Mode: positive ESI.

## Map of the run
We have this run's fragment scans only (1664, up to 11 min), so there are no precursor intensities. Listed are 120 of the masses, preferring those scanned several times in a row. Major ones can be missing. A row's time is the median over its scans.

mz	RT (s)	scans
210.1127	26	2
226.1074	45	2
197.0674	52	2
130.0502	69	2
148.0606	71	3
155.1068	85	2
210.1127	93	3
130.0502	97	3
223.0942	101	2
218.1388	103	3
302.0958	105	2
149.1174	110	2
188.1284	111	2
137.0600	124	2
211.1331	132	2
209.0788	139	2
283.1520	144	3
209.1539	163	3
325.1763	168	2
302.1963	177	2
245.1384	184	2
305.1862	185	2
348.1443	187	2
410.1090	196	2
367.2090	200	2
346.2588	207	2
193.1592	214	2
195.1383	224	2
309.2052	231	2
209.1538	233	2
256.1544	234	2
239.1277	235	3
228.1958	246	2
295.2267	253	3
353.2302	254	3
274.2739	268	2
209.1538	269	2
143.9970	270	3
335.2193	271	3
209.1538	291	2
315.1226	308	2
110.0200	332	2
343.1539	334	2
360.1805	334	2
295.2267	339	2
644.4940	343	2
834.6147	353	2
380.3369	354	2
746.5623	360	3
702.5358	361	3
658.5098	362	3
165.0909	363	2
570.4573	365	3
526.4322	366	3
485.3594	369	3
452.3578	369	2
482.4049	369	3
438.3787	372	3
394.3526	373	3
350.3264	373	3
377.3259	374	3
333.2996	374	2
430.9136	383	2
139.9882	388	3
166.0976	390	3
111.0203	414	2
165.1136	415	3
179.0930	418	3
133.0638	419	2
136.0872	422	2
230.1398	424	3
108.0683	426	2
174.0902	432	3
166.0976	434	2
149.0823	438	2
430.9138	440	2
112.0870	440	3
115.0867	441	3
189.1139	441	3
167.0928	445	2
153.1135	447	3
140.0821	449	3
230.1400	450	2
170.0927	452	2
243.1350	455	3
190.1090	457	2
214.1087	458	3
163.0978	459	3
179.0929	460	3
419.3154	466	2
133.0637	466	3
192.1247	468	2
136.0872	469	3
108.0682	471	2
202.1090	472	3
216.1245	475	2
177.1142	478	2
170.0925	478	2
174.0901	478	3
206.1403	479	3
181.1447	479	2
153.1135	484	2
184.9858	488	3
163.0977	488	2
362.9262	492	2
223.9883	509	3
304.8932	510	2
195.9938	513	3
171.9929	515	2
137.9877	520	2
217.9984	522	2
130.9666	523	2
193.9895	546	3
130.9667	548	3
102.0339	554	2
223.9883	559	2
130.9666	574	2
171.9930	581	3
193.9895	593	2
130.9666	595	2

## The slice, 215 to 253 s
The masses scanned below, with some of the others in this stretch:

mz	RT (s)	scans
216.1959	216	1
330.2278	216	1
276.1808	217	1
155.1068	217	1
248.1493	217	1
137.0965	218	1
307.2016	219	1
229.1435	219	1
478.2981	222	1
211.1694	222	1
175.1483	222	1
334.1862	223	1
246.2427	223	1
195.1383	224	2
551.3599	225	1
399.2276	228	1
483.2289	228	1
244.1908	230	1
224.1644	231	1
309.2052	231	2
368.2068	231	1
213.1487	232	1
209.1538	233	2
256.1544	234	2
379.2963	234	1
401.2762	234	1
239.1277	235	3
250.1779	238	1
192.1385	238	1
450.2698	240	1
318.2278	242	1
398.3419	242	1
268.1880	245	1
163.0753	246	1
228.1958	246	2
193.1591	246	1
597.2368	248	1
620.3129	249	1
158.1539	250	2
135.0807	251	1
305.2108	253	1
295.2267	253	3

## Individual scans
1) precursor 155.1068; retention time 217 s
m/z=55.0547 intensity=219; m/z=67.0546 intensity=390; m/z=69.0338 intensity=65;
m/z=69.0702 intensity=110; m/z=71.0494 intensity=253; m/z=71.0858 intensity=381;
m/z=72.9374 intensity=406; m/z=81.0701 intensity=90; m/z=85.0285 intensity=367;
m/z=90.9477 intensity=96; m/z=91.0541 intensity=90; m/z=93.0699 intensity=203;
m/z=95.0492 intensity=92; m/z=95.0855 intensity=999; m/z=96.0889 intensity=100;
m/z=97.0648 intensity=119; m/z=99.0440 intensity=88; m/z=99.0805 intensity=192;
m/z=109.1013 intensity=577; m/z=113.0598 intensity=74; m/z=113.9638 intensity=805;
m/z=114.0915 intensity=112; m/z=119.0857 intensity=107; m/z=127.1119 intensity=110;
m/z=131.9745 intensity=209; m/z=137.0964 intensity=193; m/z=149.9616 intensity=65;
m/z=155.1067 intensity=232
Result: Peaks explained: 109.1013 C8H13+, 95.0855 C7H11+, 71.0858 C5H11+, 67.0546 C5H7+. Ion formula C9H15O2+; adduct and structure open. (p = 1.00).
Possible structures (probability):
- 5-pentyl-3H-furan-2-one, CCCCCC1=CCC(=O)O1 as [M+H]+ 0.10
- 4-oxononanoic acid, CCCCCC(=O)CCC(=O)O as [M+H-H2O]+ 0.06
- none of these 0.84

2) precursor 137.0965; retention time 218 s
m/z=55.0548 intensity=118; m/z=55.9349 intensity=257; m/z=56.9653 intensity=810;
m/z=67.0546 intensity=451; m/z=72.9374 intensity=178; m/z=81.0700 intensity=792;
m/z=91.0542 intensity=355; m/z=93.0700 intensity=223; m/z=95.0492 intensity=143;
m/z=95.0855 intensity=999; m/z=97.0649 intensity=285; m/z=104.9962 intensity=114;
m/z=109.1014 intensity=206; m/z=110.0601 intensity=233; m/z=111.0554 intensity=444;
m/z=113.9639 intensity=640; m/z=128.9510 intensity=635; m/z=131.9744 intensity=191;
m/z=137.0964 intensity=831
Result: Likely formula C9H12O ([M+H]+, ion C9H13O+). (p = 0.92)

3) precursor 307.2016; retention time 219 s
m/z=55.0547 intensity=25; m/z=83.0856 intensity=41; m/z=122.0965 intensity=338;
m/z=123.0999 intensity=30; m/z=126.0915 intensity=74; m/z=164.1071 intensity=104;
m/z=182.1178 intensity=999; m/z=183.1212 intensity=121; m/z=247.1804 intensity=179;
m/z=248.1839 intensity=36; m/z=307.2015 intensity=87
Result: Fragments: 247.1804 C15H23N2O+, 182.1178 C10H16NO2+, 164.1071 C10H14NO+, 122.0965 C8H12N+. Best ion formula, uncertain: C17H27N2O3+. (p = 0.51)

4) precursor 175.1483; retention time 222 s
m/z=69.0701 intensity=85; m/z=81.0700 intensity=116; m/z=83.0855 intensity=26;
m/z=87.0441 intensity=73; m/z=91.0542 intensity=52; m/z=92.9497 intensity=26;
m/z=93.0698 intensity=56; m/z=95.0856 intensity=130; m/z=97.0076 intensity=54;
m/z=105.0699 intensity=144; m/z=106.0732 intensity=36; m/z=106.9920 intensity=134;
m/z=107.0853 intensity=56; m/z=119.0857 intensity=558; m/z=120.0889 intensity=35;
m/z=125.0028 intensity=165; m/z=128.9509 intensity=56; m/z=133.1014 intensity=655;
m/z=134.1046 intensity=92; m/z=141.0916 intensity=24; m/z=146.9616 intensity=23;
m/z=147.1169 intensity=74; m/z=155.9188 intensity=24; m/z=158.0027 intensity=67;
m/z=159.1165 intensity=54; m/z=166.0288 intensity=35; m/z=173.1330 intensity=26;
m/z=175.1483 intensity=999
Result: Ion formula C13H19+; adduct and structure open. (p = 1.00)

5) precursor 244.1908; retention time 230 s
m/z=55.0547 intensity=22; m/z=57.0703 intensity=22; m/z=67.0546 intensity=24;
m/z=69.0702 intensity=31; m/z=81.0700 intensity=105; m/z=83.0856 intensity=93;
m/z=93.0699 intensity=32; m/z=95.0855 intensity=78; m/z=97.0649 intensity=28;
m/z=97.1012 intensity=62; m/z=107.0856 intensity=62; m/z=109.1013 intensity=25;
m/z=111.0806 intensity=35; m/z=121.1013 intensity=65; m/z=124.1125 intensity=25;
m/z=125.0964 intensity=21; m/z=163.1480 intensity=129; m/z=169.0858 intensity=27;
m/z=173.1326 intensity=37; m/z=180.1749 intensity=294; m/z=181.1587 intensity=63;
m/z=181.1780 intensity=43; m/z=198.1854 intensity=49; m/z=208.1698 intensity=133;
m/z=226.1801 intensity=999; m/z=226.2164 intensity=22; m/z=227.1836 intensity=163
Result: Assigned product ions: 226.1801 C13H24NO2+, 208.1698 C13H22NO+, 180.1749 C12H22N+, 163.1480 C12H19+. Likely formula C13H25NO3 ([M+H]+, ion C13H26NO3+). (p = 0.98). Likely class: Fatty Acyls.
Possible structures for C13H25NO3 [M+H]+ (probability):
- 13-amino-13-oxotridecanoic acid, NC(=O)CCCCCCCCCCCC(=O)O (in silico) 0.21
- none of these 0.79

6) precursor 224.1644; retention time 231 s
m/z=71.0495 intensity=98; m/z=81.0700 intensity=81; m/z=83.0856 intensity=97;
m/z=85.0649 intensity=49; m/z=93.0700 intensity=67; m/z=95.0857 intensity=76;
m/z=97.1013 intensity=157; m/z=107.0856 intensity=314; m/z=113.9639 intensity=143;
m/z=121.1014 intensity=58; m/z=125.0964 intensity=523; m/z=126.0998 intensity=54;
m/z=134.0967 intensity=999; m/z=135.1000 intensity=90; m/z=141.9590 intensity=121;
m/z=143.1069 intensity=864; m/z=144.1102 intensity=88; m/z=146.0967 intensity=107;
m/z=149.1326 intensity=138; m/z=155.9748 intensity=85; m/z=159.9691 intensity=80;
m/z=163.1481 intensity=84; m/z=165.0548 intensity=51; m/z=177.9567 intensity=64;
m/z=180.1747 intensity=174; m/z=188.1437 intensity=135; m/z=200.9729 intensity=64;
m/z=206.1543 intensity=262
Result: Fragment formulas: 206.1543 C13H20NO+, 180.1747 C12H22N+, 143.1069 C8H15O2+, 134.0967 C9H12N+, 125.0964 C8H13O+, 107.0856 C8H11+. Ion formula C13H22NO2+; adduct and structure open. (p = 1.00)

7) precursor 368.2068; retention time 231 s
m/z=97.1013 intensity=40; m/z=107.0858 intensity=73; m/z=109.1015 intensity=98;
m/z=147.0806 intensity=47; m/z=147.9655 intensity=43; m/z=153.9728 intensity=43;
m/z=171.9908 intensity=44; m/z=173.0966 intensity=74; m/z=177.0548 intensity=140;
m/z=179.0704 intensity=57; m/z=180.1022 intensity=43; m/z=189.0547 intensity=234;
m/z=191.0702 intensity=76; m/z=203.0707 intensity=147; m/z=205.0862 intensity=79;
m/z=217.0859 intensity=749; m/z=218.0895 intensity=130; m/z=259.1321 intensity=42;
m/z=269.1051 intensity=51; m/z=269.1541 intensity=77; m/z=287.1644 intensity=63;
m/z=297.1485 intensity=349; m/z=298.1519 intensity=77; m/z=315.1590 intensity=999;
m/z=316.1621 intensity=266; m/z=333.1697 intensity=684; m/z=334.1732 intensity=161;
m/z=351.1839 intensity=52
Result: Peaks explained: 333.1697 C19H25O5+, 315.1590 C19H23O4+. Likely formula C19H26O6 ([M+NH4]+, ion C19H30NO6+). (p = 0.98)

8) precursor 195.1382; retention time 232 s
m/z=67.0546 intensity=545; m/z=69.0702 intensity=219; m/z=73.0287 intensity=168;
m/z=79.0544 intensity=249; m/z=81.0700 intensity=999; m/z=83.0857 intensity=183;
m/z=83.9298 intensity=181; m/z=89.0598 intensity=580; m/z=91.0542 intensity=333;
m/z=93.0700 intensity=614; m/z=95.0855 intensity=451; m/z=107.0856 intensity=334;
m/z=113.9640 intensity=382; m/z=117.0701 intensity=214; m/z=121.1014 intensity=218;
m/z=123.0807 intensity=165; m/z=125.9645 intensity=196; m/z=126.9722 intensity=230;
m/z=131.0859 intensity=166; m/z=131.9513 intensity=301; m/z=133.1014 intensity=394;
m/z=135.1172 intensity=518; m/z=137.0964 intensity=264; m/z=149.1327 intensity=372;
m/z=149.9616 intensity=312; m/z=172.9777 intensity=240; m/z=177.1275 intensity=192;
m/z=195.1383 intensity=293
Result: Ion formula C12H19O2+; adduct and structure open. (p = 1.00)

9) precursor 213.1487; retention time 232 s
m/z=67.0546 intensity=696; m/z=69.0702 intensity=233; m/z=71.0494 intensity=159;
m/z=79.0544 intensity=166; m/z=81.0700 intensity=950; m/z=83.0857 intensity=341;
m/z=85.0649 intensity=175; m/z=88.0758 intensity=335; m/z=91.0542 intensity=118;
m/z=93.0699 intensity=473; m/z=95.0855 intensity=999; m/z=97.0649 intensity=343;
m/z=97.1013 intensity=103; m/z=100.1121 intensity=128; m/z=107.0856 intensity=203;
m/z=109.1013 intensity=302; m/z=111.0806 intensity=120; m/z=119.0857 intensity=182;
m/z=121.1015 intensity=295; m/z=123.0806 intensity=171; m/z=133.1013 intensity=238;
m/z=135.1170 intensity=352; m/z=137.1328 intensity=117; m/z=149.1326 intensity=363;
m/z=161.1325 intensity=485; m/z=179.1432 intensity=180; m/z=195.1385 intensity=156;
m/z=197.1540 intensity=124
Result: Ion formula C12H21O3+; adduct and structure open. (p = 1.00).
Possible structures for C12H22O4 [M+H-H2O]+ (probability):
- Dodecanedioic acid, O=C(O)CCCCCCCCCCC(=O)O 0.13
- none of these 0.87

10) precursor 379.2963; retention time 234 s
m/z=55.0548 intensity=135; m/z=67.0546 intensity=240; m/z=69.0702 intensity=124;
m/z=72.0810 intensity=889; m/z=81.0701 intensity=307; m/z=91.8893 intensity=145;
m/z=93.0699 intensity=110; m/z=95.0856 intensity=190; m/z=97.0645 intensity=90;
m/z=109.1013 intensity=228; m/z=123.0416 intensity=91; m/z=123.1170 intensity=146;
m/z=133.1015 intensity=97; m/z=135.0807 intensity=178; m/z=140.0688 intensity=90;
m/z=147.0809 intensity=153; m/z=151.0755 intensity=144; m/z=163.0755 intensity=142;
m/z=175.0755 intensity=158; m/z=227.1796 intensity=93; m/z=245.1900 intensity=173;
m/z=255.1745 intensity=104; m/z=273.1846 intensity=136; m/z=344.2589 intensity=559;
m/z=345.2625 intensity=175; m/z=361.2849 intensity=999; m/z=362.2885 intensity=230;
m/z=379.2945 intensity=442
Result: Assigned ions: 361.2849 C22H37N2O2+, 344.2589 C22H34NO2+, 72.0810 C4H10N+. Likely formula C22H38N2O3 ([M+H]+, ion C22H39N2O3+). (p = 0.71)

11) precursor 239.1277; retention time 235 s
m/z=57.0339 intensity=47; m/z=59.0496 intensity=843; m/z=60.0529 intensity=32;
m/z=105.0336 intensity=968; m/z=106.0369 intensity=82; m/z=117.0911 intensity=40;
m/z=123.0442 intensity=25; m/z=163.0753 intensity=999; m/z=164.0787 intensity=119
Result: Likely formula C13H18O4 ([M+H]+, ion C13H19O4+). (p = 0.99). Likely class: Benzene and substituted derivatives.
Possible structures for C13H18O4 [M+H]+ (probability):
- 1-(1-hydroxypropan-2-yloxy)propan-2-yl benzoate, CC(CO)OCC(C)OC(=O)c1ccccc1 0.05
- 3-(3-hydroxypropoxy)propyl benzoate, O=C(OCCCOCCCO)c1ccccc1 0.04
- 1-(2-hydroxypropoxy)propan-2-yl benzoate, CC(O)COCC(C)OC(=O)c1ccccc1 0.03
- none of these 0.88

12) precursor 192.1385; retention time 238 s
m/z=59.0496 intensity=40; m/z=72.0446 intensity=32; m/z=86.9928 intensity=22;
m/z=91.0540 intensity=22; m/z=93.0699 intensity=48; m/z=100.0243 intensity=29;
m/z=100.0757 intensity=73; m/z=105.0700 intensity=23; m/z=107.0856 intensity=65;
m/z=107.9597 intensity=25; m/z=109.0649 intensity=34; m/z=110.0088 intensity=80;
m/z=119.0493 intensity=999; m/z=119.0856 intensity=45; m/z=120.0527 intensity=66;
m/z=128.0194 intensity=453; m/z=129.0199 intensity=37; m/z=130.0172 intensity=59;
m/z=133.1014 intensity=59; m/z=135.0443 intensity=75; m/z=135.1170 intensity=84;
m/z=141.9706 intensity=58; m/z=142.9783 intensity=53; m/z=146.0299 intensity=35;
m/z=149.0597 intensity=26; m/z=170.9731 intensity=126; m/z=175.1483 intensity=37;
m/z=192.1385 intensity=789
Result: Fragment formulas: 135.1170 C10H15+, 119.0493 C8H7O+. Ion formula C12H18NO+; adduct and structure open. (p = 1.00) Likely class: Benzene and substituted derivatives.

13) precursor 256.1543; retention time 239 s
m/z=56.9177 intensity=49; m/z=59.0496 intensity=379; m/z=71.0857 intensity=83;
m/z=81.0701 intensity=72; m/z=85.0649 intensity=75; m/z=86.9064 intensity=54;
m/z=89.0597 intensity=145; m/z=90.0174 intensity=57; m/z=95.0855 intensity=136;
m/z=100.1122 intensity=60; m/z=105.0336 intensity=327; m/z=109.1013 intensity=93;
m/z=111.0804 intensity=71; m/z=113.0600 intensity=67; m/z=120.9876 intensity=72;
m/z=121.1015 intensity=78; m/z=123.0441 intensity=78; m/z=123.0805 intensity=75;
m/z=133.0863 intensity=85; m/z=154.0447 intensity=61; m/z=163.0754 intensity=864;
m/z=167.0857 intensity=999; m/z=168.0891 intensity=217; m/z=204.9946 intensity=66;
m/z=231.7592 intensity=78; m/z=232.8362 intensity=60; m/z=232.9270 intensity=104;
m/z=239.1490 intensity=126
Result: Comes out with scan 11, and the two masses fit one molecule, C13H18O4, as [M+H]+ there and [M+NH4]+ here. The ion is then C13H22NO4+.
Possible structures for C13H18O4 [M+NH4]+ (probability):
- 1-(2-hydroxypropoxy)propan-2-yl benzoate, CC(O)COCC(C)OC(=O)c1ccccc1 0.14
- 1-(1-hydroxypropan-2-yloxy)propan-2-yl benzoate, CC(CO)OCC(C)OC(=O)c1ccccc1 0.09
- 2-(2-hydroxypropoxy)propyl benzoate, CC(O)COC(C)COC(=O)c1ccccc1 0.05
- 2-(1-hydroxypropan-2-yloxy)propyl benzoate, CC(CO)OC(C)COC(=O)c1ccccc1 0.04
- 3-(3-hydroxypropoxy)propyl benzoate, O=C(OCCCOCCCO)c1ccccc1 0.03
- none of these 0.65

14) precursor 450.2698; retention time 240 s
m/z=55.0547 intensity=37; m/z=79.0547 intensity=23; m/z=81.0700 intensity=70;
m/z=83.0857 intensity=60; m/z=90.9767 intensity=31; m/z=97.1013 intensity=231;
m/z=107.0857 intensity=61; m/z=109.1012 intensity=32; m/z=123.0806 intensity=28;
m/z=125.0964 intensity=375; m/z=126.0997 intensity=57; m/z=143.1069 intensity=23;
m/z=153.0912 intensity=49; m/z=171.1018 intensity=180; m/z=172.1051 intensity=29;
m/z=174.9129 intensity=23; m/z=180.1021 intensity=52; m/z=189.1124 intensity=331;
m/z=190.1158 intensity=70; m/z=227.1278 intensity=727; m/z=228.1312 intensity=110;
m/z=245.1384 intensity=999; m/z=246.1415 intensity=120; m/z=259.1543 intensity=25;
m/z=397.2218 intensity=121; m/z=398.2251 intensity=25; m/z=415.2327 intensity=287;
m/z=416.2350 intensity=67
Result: Assigned product ions: 245.1384 C12H21O5+, 227.1278 C12H19O4+, 189.1124 C9H17O4+, 125.0964 C8H13O+. Best ion formula, uncertain: C21H40NO9+.

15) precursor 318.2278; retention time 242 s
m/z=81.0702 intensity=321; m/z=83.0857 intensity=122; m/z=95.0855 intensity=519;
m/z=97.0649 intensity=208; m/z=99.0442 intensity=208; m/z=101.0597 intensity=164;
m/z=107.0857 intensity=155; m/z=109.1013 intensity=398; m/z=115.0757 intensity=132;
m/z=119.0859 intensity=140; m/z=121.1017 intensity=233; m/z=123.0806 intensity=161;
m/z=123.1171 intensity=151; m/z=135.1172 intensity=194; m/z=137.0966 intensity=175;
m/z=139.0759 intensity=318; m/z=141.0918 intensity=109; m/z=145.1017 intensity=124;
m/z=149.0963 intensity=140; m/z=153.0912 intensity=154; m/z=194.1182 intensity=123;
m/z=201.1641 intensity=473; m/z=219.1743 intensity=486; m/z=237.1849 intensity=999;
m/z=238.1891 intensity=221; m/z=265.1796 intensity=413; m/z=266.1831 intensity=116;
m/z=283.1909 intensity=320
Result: Likely formula C16H28O5 ([M+NH4]+, ion C16H32NO5+). (p = 0.96)

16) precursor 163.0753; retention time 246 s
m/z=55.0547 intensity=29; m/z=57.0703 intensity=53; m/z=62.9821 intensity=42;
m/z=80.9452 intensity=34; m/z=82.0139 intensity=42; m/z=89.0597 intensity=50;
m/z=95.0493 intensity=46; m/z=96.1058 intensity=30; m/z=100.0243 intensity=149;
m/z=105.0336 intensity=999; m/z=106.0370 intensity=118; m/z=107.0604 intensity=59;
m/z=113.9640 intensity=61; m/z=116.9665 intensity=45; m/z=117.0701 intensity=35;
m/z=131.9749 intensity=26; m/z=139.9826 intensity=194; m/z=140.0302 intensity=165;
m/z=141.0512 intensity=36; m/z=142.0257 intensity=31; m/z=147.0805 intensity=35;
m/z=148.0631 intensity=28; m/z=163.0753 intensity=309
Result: Ion formula C10H11O2+; adduct and structure open. Possibly formed in the source. (p = 0.94)

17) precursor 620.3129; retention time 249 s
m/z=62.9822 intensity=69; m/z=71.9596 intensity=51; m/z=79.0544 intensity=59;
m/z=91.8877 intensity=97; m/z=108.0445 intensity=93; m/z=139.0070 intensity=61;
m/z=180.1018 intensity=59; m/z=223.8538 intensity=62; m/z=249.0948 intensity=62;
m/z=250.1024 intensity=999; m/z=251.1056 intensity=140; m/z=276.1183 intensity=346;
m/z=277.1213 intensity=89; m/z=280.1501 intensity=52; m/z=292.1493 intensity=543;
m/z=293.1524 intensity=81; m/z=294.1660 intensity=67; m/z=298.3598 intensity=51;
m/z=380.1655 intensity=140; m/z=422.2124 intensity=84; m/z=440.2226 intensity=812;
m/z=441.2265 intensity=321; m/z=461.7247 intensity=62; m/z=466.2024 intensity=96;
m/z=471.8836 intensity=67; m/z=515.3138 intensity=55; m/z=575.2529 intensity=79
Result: Likely formula C35H39FN2O6 ([M+NH4]+, ion C35H43FN3O6+). (p = 0.92). Likely class: Pyrroles.
Possible structures for C35H39FN2O6 [M+NH4]+ (probability):
- CC(C)c1c(C(=O)Nc2ccc(CCO)cc2)c(-c2ccccc2)c(-c2ccc(F)cc2)n1CCC(O)CC(O)CC(=O)O 0.29
- CCOc1ccc(NC(=O)c2c(-c3ccccc3)c(-c3ccc(F)cc3)n(CCC(O)CC(O)CC(=O)O)c2C(C)C)cc1 0.22
- CC(C)c1c(C(=O)Nc2ccc(C(C)O)cc2)c(-c2ccccc2)c(-c2ccc(F)cc2)n1CCC(O)CC(O)CC(=O)O 0.10
- none of these 0.39

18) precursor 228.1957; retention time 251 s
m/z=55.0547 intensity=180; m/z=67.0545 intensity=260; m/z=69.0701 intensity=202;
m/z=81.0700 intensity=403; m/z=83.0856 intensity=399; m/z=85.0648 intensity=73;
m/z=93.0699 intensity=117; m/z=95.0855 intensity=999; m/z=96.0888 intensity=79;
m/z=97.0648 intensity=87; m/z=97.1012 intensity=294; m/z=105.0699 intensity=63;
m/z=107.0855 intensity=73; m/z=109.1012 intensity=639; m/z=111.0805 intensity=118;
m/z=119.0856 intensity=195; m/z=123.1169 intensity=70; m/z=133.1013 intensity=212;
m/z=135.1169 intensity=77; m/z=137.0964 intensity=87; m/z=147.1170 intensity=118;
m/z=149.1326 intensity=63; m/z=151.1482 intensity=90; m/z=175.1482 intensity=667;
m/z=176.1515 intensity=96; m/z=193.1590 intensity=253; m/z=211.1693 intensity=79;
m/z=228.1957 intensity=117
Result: Ion formula C13H26NO2+; adduct and structure open. (p = 1.00) Likely class: Fatty Acyls.

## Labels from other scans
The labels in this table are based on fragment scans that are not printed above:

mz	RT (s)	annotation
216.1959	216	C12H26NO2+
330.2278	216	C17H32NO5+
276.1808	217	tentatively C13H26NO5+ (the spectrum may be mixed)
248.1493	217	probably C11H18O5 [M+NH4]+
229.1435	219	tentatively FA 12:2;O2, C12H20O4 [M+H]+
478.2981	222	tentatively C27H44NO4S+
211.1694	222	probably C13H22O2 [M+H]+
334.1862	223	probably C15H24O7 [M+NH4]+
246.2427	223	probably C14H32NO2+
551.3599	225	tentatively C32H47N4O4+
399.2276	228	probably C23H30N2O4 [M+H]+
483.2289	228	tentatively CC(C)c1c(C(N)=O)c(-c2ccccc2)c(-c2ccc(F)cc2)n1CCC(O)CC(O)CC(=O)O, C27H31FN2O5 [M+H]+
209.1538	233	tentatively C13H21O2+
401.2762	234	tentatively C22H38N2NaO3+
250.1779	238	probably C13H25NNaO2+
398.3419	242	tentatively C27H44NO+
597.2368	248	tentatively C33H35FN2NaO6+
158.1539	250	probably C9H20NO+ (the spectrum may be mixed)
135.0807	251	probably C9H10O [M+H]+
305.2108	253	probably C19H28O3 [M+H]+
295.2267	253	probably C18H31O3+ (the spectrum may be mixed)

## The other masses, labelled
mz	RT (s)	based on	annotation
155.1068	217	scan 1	C9H15O2+
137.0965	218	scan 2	probably C9H12O [M+H]+
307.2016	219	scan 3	tentatively C17H27N2O3+
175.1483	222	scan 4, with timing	probably [M+H-2H2O]+ of the molecule that gives 211.1694 (C13H22O2)
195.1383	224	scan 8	C12H19O2+
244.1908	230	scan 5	probably C13H25NO3 [M+H]+
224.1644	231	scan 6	C13H22NO2+
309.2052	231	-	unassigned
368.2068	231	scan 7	probably C19H26O6 [M+NH4]+
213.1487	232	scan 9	C12H21O3+
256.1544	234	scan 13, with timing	probably [M+NH4]+ of the molecule that gives 239.1277 (C13H18O4)
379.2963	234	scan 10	probably C22H38N2O3 [M+H]+
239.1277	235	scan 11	probably C13H18O4 [M+H]+
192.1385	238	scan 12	C12H18NO+
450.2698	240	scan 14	tentatively C21H40NO9+
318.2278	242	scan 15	probably C16H28O5 [M+NH4]+
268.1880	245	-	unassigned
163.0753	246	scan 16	C10H11O2+
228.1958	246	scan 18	C13H26NO2+
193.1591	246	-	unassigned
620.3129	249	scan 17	probably C35H39FN2O6 [M+NH4]+

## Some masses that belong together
- At 222 s, 2 masses probably come from one molecule, C13H22O2: 211.1694 [M+H]+ and 175.1483 [M+H-2H2O]+.
- At 235 s, 2 masses probably come from one molecule, C13H18O4: 239.1277 [M+H]+ and 256.1544 [M+NH4]+.